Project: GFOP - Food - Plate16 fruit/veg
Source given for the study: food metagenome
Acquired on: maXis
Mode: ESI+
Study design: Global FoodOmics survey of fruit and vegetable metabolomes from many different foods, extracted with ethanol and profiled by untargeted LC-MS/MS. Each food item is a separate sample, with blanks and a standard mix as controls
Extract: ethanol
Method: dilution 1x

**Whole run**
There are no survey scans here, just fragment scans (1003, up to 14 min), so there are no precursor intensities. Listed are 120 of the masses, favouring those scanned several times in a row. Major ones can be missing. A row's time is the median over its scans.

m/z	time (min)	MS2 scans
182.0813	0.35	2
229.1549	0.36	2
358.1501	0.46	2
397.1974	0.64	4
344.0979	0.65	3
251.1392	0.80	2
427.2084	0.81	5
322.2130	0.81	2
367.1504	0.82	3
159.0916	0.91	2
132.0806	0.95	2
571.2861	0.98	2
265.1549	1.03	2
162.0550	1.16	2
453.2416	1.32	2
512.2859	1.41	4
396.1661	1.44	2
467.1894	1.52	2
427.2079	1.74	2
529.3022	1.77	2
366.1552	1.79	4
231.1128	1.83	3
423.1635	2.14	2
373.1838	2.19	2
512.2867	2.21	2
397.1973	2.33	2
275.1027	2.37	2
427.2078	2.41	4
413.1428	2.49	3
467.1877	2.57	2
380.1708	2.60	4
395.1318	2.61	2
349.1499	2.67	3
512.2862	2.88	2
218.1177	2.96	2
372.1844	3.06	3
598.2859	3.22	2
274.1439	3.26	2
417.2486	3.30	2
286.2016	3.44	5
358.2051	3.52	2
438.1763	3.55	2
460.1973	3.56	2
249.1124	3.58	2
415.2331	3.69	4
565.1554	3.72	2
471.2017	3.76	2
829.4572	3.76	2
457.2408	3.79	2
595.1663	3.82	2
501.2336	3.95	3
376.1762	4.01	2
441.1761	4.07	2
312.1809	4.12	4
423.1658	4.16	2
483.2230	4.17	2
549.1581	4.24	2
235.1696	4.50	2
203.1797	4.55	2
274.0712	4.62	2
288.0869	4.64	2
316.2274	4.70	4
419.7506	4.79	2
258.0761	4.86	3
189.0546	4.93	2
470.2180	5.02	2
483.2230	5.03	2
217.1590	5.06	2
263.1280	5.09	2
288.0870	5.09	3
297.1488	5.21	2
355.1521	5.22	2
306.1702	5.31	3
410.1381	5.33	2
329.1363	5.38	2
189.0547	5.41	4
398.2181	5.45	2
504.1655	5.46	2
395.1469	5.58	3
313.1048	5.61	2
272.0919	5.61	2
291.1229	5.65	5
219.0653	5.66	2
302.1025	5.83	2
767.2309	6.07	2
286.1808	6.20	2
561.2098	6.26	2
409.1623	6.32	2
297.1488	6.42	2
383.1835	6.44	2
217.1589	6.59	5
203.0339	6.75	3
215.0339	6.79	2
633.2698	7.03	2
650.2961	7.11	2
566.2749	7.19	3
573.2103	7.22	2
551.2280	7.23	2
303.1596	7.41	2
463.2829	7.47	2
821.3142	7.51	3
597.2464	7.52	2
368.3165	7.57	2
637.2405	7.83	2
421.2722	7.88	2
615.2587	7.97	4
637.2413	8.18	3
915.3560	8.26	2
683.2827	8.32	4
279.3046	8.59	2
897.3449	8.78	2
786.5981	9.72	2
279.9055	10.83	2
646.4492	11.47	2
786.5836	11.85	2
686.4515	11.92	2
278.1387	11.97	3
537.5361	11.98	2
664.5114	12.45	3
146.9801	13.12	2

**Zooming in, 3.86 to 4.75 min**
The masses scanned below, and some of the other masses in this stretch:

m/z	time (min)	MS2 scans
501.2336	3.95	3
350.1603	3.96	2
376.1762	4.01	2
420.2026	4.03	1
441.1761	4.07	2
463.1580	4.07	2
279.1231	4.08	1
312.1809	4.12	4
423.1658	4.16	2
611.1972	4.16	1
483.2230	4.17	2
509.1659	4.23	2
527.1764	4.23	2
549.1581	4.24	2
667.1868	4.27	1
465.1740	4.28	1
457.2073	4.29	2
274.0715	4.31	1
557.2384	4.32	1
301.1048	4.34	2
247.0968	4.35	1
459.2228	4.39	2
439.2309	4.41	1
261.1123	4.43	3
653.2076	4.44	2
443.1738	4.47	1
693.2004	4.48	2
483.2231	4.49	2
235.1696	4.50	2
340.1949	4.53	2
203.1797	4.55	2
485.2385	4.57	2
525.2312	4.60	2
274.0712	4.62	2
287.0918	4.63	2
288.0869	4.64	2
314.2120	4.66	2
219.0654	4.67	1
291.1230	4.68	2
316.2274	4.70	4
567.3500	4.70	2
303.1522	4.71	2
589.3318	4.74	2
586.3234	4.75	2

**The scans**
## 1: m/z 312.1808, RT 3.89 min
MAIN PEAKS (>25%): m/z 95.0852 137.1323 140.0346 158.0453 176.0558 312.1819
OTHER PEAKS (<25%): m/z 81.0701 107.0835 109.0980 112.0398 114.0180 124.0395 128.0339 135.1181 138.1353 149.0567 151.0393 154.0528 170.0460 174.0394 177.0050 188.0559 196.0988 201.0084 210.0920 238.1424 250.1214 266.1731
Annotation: C16H26NO5+; most likely C16H25NO5 as [M+H]+. No structure assigned.
Fragment ions: 312.1819 C16H26NO5+ (precursor); 210.0920 C14H12NO+; 188.0559 C7H10NO5+; 176.0558 C6H10NO5+; 174.0394 C6H8NO5+; 158.0453 C6H8NO4+; 151.0393 C8H7O3+; 140.0346 C6H6NO3+; 137.1323 C10H17+; 128.0339 C5H6NO3+; 124.0395 C6H6NO2+; 114.0180 C4H4NO3+; 112.0398 C5H6NO2+; 95.0852 C7H11+; 81.0701 C6H9+

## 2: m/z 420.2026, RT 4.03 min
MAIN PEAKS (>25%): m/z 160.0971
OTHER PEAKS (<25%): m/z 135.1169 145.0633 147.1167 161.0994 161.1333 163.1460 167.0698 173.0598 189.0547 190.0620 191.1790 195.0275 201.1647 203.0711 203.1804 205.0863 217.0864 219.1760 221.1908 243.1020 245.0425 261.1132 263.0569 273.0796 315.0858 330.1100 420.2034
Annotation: Best ion formula, uncertain: C22H30NO7+.
Fragment ions: 420.2034 C22H30NO7+ (precursor); 217.0864 C13H13O3+; 205.0863 C12H13O3+; 189.0547 C11H9O3+; 173.0598 C11H9O2+; 167.0698 C9H11O3+; 161.1333 C12H17+; 160.0971 C7H14NO3+

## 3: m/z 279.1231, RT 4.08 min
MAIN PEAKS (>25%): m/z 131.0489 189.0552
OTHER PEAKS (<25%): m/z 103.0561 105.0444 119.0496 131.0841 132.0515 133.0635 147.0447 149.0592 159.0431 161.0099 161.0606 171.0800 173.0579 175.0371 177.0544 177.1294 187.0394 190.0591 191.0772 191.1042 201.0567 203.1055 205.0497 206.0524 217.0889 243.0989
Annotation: Likely Meranzin, COc1ccc2ccc(=O)oc2c1CC(O)C(C)(C)O or a close isomer (C15H18O5, [M+H]+). Likely class: Coumarins and derivatives.
Fragment ions: 205.0497 C11H9O4+; 203.1055 C13H15O2+; 189.0552 C11H9O3+; 159.0431 C10H7O2+; 149.0592 C9H9O2+; 147.0447 C9H7O2+; 131.0489 C9H7O+
Candidates for C15H18O5 [M+H]+, with the chance of each: 42% Meranzin, COc1ccc2ccc(=O)oc2c1CC(O)C(C)(C)O; 58% none of these

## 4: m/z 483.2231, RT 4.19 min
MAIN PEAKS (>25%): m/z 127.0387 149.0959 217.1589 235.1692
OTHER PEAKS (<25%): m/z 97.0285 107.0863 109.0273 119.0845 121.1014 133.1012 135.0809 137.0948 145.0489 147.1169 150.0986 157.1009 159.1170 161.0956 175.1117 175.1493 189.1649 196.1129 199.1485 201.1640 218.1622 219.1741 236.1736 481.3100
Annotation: C24H35O10+; most likely C24H34O10 as [M+H]+. No structure assigned.
Fragment ions: 235.1692 C15H23O2+; 219.1741 C15H23O+; 217.1589 C15H21O+; 201.1640 C15H21+; 199.1485 C15H19+; 175.1117 C12H15O+; 161.0956 C11H13O+; 159.1170 C12H15+; 157.1009 C12H13+; 149.0959 C10H13O+; 147.1169 C11H15+; 145.0489 C6H9O4+; 135.0809 C9H11O+; 133.1012 C10H13+; 127.0387 C6H7O3+; 121.1014 C9H13+; 119.0845 C9H11+; 107.0863 C8H11+; 97.0285 C5H5O2+

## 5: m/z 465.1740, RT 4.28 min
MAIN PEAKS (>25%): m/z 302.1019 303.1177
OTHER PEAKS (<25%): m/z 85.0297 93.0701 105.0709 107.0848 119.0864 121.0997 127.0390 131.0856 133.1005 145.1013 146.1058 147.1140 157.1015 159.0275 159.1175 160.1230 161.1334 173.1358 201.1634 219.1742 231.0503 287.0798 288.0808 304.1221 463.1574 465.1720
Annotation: Small ions: 145.1013 C11H13+, 133.1005 C10H13+, 131.0856 C10H11+, 127.0390 C6H7O3+, 107.0848 C8H11+. Formula: undetermined. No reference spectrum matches.

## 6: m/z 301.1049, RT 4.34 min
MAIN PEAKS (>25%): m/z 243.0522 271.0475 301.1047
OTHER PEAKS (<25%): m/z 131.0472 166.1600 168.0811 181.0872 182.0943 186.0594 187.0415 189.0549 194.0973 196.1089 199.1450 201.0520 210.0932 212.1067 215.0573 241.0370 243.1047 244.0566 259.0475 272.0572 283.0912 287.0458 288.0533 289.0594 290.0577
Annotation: Likely metal adduct ion.

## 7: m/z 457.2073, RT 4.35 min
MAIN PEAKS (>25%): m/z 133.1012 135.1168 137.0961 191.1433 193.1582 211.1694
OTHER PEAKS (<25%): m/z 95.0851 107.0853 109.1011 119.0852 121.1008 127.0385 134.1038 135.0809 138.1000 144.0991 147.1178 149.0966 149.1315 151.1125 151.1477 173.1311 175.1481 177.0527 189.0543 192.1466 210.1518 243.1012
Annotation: Best ion formula, uncertain: C22H33O10+.
Fragment ions: 243.1012 C15H15O3+; 211.1694 C13H23O2+; 193.1582 C13H21O+; 191.1433 C13H19O+; 189.0543 C11H9O3+; 175.1481 C13H19+; 151.1477 C11H19+; 151.1125 C10H15O+; 149.1315 C11H17+; 137.0961 C9H13O+; 135.1168 C10H15+; 135.0809 C9H11O+; 133.1012 C10H13+; 127.0385 C6H7O3+; 121.1008 C9H13+; 119.0852 C9H11+; 109.1011 C8H13+; 107.0853 C8H11+
Candidates for C22H32O10 [M+H]+, with the chance of each: 18% CC1=CC(=O)CC(C)(C)C1C=CC(C)OC1OC(COC(=O)CC(=O)O)C(O)C(O)C1O (in silico); 82% none of these

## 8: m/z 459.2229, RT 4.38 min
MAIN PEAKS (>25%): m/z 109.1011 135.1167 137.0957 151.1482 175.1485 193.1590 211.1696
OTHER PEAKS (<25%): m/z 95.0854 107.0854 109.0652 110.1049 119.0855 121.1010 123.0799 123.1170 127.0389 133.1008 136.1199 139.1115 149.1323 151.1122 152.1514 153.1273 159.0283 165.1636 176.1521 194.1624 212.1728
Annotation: Tentatively CC1=CC(=O)CC(C)(C)C1CCC(C)OC1OC(COC(=O)CC(=O)O)C(O)C(O)C1O or a related isomer (C22H34O10, [M+H]+).
Fragment ions: 211.1696 C13H23O2+; 193.1590 C13H21O+; 175.1485 C13H19+; 165.1636 C12H21+; 159.0283 C6H7O5+; 153.1273 C10H17O+; 151.1482 C11H19+; 151.1122 C10H15O+; 149.1323 C11H17+; 139.1115 C9H15O+; 137.0957 C9H13O+; 135.1167 C10H15+; 133.1008 C10H13+; 127.0389 C6H7O3+; 123.1170 C9H15+; 123.0799 C8H11O+; 121.1010 C9H13+; 119.0855 C9H11+; 109.1011 C8H13+; 109.0652 C7H9O+; 107.0854 C8H11+; 95.0854 C7H11+

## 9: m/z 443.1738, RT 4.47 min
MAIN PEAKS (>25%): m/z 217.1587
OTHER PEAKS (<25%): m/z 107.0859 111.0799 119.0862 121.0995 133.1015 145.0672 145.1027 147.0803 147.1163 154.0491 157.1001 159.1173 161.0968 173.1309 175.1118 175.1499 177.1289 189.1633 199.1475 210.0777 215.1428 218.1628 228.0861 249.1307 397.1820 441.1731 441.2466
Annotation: Small ions: 159.1173 C12H15+, 147.1163 C11H15+, 133.1015 C10H13+, 107.0859 C8H11+. Formula: undetermined. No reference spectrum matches.

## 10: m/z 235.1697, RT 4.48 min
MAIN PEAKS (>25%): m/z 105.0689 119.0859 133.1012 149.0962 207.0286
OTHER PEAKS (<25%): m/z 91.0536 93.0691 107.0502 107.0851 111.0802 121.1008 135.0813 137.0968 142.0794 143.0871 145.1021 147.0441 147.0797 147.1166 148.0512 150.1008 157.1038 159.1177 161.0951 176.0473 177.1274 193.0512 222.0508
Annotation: C15H23O2+; most likely C15H22O2 as [M+H]+. No structure assigned.
Fragment ions: 177.1274 C12H17O+; 161.0951 C11H13O+; 159.1177 C12H15+; 149.0962 C10H13O+; 147.1166 C11H15+; 147.0797 C10H11O+; 137.0968 C9H13O+; 135.0813 C9H11O+; 133.1012 C10H13+; 121.1008 C9H13+; 119.0859 C9H11+; 111.0802 C7H11O+; 107.0851 C8H11+; 105.0689 C8H9+; 93.0691 C7H9+; 91.0536 C7H7+

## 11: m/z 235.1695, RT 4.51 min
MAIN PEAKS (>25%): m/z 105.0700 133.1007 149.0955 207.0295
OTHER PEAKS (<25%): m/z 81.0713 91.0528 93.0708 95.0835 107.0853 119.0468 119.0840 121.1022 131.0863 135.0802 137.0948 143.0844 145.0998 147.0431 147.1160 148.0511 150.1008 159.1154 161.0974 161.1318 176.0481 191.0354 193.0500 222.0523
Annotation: Small ions: 161.1318 C12H17+, 135.0802 C9H11O+, 133.1007 C10H13+, 107.0853 C8H11+, 105.0700 C8H9+. Formula: undetermined. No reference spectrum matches.

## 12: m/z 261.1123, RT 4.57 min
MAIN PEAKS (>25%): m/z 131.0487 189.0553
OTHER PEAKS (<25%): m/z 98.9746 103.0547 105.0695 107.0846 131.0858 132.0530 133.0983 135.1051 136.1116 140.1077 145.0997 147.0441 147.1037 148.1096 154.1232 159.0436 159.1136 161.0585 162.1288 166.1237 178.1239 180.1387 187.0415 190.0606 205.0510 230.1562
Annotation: C15H17O4+; most likely C15H16O4 as [M+H]+. No structure assigned.
Fragment ions: 189.0553 C11H9O3+; 159.0436 C10H7O2+; 147.0441 C9H7O2+; 131.0858 C10H11+; 131.0487 C9H7O+; 107.0846 C8H11+; 105.0695 C8H9+; 103.0547 C8H7+

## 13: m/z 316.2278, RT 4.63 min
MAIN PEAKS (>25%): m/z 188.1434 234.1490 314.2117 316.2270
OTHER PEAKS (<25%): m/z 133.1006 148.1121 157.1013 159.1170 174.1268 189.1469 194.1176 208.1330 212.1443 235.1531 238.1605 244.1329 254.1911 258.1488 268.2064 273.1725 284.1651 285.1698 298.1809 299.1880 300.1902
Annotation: C20H30NO2+; most likely C20H29NO2 as [M+H]+. No structure assigned.

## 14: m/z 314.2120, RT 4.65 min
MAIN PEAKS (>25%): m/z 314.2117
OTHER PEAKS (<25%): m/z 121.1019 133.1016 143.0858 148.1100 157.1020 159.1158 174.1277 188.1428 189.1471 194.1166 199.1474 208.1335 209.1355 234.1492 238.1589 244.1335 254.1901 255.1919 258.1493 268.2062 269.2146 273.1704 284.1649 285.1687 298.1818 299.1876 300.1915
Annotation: The ion is C20H28NO2+.
Fragment ions: 314.2117 C20H28NO2+ (precursor); 299.1876 C19H25NO2+•; 284.1649 C18H22NO2+; 268.2062 C19H26N+; 258.1493 C16H20NO2+; 254.1901 C18H24N+; 244.1335 C15H18NO2+; 238.1589 C17H20N+; 234.1492 C14H20NO2+; 208.1335 C12H18NO2+; 199.1474 C15H19+; 194.1166 C11H16NO2+; 188.1428 C13H18N+; 174.1277 C12H16N+; 159.1158 C12H15+; 157.1020 C12H13+; 143.0858 C11H11+; 133.1016 C10H13+; 121.1019 C9H13+

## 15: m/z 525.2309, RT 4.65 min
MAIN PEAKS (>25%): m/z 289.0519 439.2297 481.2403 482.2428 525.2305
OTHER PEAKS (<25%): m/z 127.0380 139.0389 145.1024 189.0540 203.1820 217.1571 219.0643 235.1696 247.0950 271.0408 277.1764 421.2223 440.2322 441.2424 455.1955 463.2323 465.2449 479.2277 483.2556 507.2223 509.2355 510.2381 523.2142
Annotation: C24H38NaO11+; most likely C24H38O11 as [M+Na]+. No structure assigned.
Fragment ions: 525.2305 C24H38NaO11+ (precursor); 481.2403 C23H38NaO9+; 439.2297 C21H36NaO8+; 421.2223 C23H33O7+; 289.0519 C9H14NaO9+; 277.1764 C15H26NaO3+; 235.1696 C15H23O2+; 219.0643 C12H11O4+; 189.0540 C11H9O3+; 139.0389 C7H7O3+; 127.0380 C6H7O3+

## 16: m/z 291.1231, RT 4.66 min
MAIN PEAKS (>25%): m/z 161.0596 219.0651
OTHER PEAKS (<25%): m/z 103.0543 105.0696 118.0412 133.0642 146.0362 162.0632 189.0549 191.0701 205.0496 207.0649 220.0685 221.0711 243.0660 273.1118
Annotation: C16H19O5+; most likely C16H18O5 as [M+H]+. No structure assigned.
Fragment ions: 219.0651 C12H11O4+; 207.0649 C11H11O4+; 189.0549 C11H9O3+; 161.0596 C10H9O2+; 133.0642 C9H9O+
Candidates, with the chance of each: 10% Isosibiricin, COc1cc(OC)c2ccc(=O)oc2c1CC(=O)C(C)C as [M+H]+; 4% Sibiricin, COc1cc(OC)c2ccc(=O)oc2c1CC1OC1(C)C as [M+H]+; 3% Isomexoticin, COc1cc(OC)c2ccc(=O)oc2c1CC(O)C(C)(C)O as [M+H-H2O]+; 83% none of these

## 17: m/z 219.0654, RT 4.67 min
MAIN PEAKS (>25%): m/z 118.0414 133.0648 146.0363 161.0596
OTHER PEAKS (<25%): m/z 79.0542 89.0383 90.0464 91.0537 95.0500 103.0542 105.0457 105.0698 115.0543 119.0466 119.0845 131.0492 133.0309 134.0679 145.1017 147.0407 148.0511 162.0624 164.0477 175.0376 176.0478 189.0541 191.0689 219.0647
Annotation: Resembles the [M+H]+ spectrum of Anhydrobrazilic Acid (COc1ccc2c(=O)c(CC(=O)O)coc2c1, m/z 235.0601); the precursor differs by -O. Ion C12H11O4+, neutral C12H10O4. Most simply one oxygen fewer (a deoxy form), position undetermined. The formula is firmer than the structure.
Fragment ions: 219.0647 C12H11O4+ (precursor); 189.0541 C11H9O3+; 161.0596 C10H9O2+; 146.0363 C9H6O2+•; 133.0648 C9H9O+; 118.0414 C8H6O+•; 115.0543 C9H7+; 105.0698 C8H9+; 103.0542 C8H7+; 91.0537 C7H7+; 89.0383 C7H5+

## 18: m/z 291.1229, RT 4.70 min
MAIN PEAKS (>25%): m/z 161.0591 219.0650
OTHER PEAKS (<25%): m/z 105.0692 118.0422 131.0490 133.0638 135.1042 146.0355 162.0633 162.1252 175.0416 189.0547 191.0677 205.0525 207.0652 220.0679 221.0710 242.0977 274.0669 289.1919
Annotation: C16H19O5+; most likely C16H18O5 as [M+H]+. No structure assigned.
Fragment ions: 219.0650 C12H11O4+; 189.0547 C11H9O3+; 161.0591 C10H9O2+; 133.0638 C9H9O+; 105.0692 C8H9+
Candidates, with the chance of each: 10% Isosibiricin, COc1cc(OC)c2ccc(=O)oc2c1CC(=O)C(C)C as [M+H]+; 4% Sibiricin, COc1cc(OC)c2ccc(=O)oc2c1CC1OC1(C)C as [M+H]+; 3% Isomexoticin, COc1cc(OC)c2ccc(=O)oc2c1CC(O)C(C)(C)O as [M+H-H2O]+; 83% none of these

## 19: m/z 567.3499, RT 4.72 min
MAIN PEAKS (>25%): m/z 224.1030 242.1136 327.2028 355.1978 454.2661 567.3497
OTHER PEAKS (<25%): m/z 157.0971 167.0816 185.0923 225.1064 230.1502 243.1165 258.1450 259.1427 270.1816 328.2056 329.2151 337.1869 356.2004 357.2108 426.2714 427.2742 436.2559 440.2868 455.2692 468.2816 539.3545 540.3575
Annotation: C27H47N6O7+; most likely C27H46N6O7 as [M+H]+. No structure assigned. Likely class: Carboxylic acids and derivatives.
Fragment ions: 567.3497 C27H47N6O7+ (precursor); 539.3545 C26H47N6O6+; 468.2816 C22H38N5O6+; 454.2661 C21H36N5O6+; 440.2868 C21H38N5O5+; 436.2559 C21H34N5O5+; 426.2714 C20H36N5O5+; 355.1978 C16H27N4O5+; 337.1869 C16H25N4O4+; 329.2151 C10H29N6O6+; 327.2028 C15H27N4O4+; 270.1816 C13H24N3O3+; 258.1450 C11H20N3O4+; 242.1136 C10H16N3O4+; 224.1030 C10H14N3O3+; 185.0923 C8H13N2O3+; 167.0816 C8H11N2O2+; 157.0971 C7H13N2O2+
Candidates for C27H46N6O7 [M+H]+, with the chance of each: 9% Cyclo(glycylleucylvalylleucylprolylseryl), CC(C)CC1N=C(O)C(C(C)C)N=C(O)C(CC(C)C)N=C(O)CN=C(O)C(CO)N=C(O)C2CCCN2C1=O; 6% CCC(C)C1NC(=O)CNC(=O)C(CO)NC(=O)C2CCCN2C(=O)C(C(C)CC)NC(=O)C(C(C)C)NC1=O (in silico); 85% none of these

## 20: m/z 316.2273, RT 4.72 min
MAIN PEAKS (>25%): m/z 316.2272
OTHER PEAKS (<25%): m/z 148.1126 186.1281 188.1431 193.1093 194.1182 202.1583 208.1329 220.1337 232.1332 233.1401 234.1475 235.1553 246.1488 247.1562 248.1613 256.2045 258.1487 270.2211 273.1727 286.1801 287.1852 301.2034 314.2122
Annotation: The ion is C20H30NO2+.
Fragment ions: 316.2272 C20H30NO2+ (precursor); 301.2034 C19H27NO2+•; 286.1801 C18H24NO2+; 273.1727 C17H23NO2+•; 270.2211 C19H28N+; 258.1487 C16H20NO2+; 247.1562 C15H21NO2+•; 246.1488 C15H20NO2+; 233.1401 C14H19NO2+•; 232.1332 C14H18NO2+; 220.1337 C13H18NO2+; 208.1329 C12H18NO2+; 202.1583 C14H20N+; 194.1182 C11H16NO2+; 188.1431 C13H18N+; 186.1281 C13H16N+; 148.1126 C10H14N+

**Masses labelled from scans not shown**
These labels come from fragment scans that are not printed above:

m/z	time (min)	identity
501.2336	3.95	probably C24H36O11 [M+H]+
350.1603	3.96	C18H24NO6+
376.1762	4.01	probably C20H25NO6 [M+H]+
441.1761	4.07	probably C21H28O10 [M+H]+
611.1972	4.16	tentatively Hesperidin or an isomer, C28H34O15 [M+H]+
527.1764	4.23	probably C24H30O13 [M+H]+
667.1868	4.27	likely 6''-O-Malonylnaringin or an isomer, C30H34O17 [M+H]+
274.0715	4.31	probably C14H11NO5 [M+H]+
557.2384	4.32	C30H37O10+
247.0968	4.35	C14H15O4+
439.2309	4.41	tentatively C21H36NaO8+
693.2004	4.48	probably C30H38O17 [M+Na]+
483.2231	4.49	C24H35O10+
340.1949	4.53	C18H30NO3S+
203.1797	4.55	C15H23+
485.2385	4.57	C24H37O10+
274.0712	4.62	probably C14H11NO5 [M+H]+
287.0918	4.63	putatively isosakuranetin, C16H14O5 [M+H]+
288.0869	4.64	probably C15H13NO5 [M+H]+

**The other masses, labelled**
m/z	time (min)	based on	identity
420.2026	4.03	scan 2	tentatively C22H30NO7+
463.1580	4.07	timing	probably [M+Na]+ of the molecule that gives 441.1761 (C21H28O10)
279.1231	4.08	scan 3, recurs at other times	likely Meranzin or an isomer, C15H18O5 [M+H]+ (perhaps background, or a peak's tail)
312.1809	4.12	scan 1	probably C16H25NO5 [M+H]+
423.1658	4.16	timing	probably [M+H-H2O]+ of the molecule that gives 441.1761 (C21H28O10)
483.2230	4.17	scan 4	probably C24H34O10 [M+H]+
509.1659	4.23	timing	probably [M+H-H2O]+ of the molecule that gives 527.1764 (C24H30O13)
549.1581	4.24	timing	probably [M+Na]+ of the molecule that gives 527.1764 (C24H30O13)
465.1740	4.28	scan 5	unknown
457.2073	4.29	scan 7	tentatively C22H33O10+
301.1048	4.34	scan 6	probably a metal adduct ion
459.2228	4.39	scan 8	tentatively CC1=CC(=O)CC(C)(C)C1CCC(C)OC1OC(COC(=O)CC(=O)O)C(O)C(O)C1O or an isomer, C22H34O10 [M+H]+
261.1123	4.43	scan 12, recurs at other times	probably C15H16O4 [M+H]+ (perhaps background, or a peak's tail)
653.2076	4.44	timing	probably [M+H-H2O]+ of the molecule that gives 693.2004 (C30H38O17)
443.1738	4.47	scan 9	unknown
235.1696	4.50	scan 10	probably C15H22O2 [M+H]+
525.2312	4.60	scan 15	probably C24H38O11 [M+Na]+
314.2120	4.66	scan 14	C20H28NO2+
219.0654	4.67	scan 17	probably C12H10O4 [M+H]+
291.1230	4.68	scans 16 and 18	probably C16H18O5 [M+H]+
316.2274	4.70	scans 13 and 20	probably C20H29NO2 [M+H]+
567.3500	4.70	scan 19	probably C27H46N6O7 [M+H]+
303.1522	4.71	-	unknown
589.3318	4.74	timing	probably [M+Na]+ of the molecule that gives 567.3500 (C27H46N6O7)
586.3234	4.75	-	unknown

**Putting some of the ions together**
- At 4.07 min, 3 masses probably come from one molecule, C21H28O10: 441.1761 [M+H]+, 463.1580 [M+Na]+ and 423.1658 [M+H-H2O]+.
- At 4.23 min, 3 masses probably come from one molecule, C24H30O13: 527.1764 [M+H]+, 549.1581 [M+Na]+ and 509.1659 [M+H-H2O]+.
- At 4.48 min, 2 masses probably come from one molecule, C30H38O17: 693.2004 [M+Na]+ and 653.2076 [M+H-H2O]+.
- At 4.70 min, 2 masses probably come from one molecule, C27H46N6O7: 567.3500 [M+H]+ and 589.3318 [M+Na]+.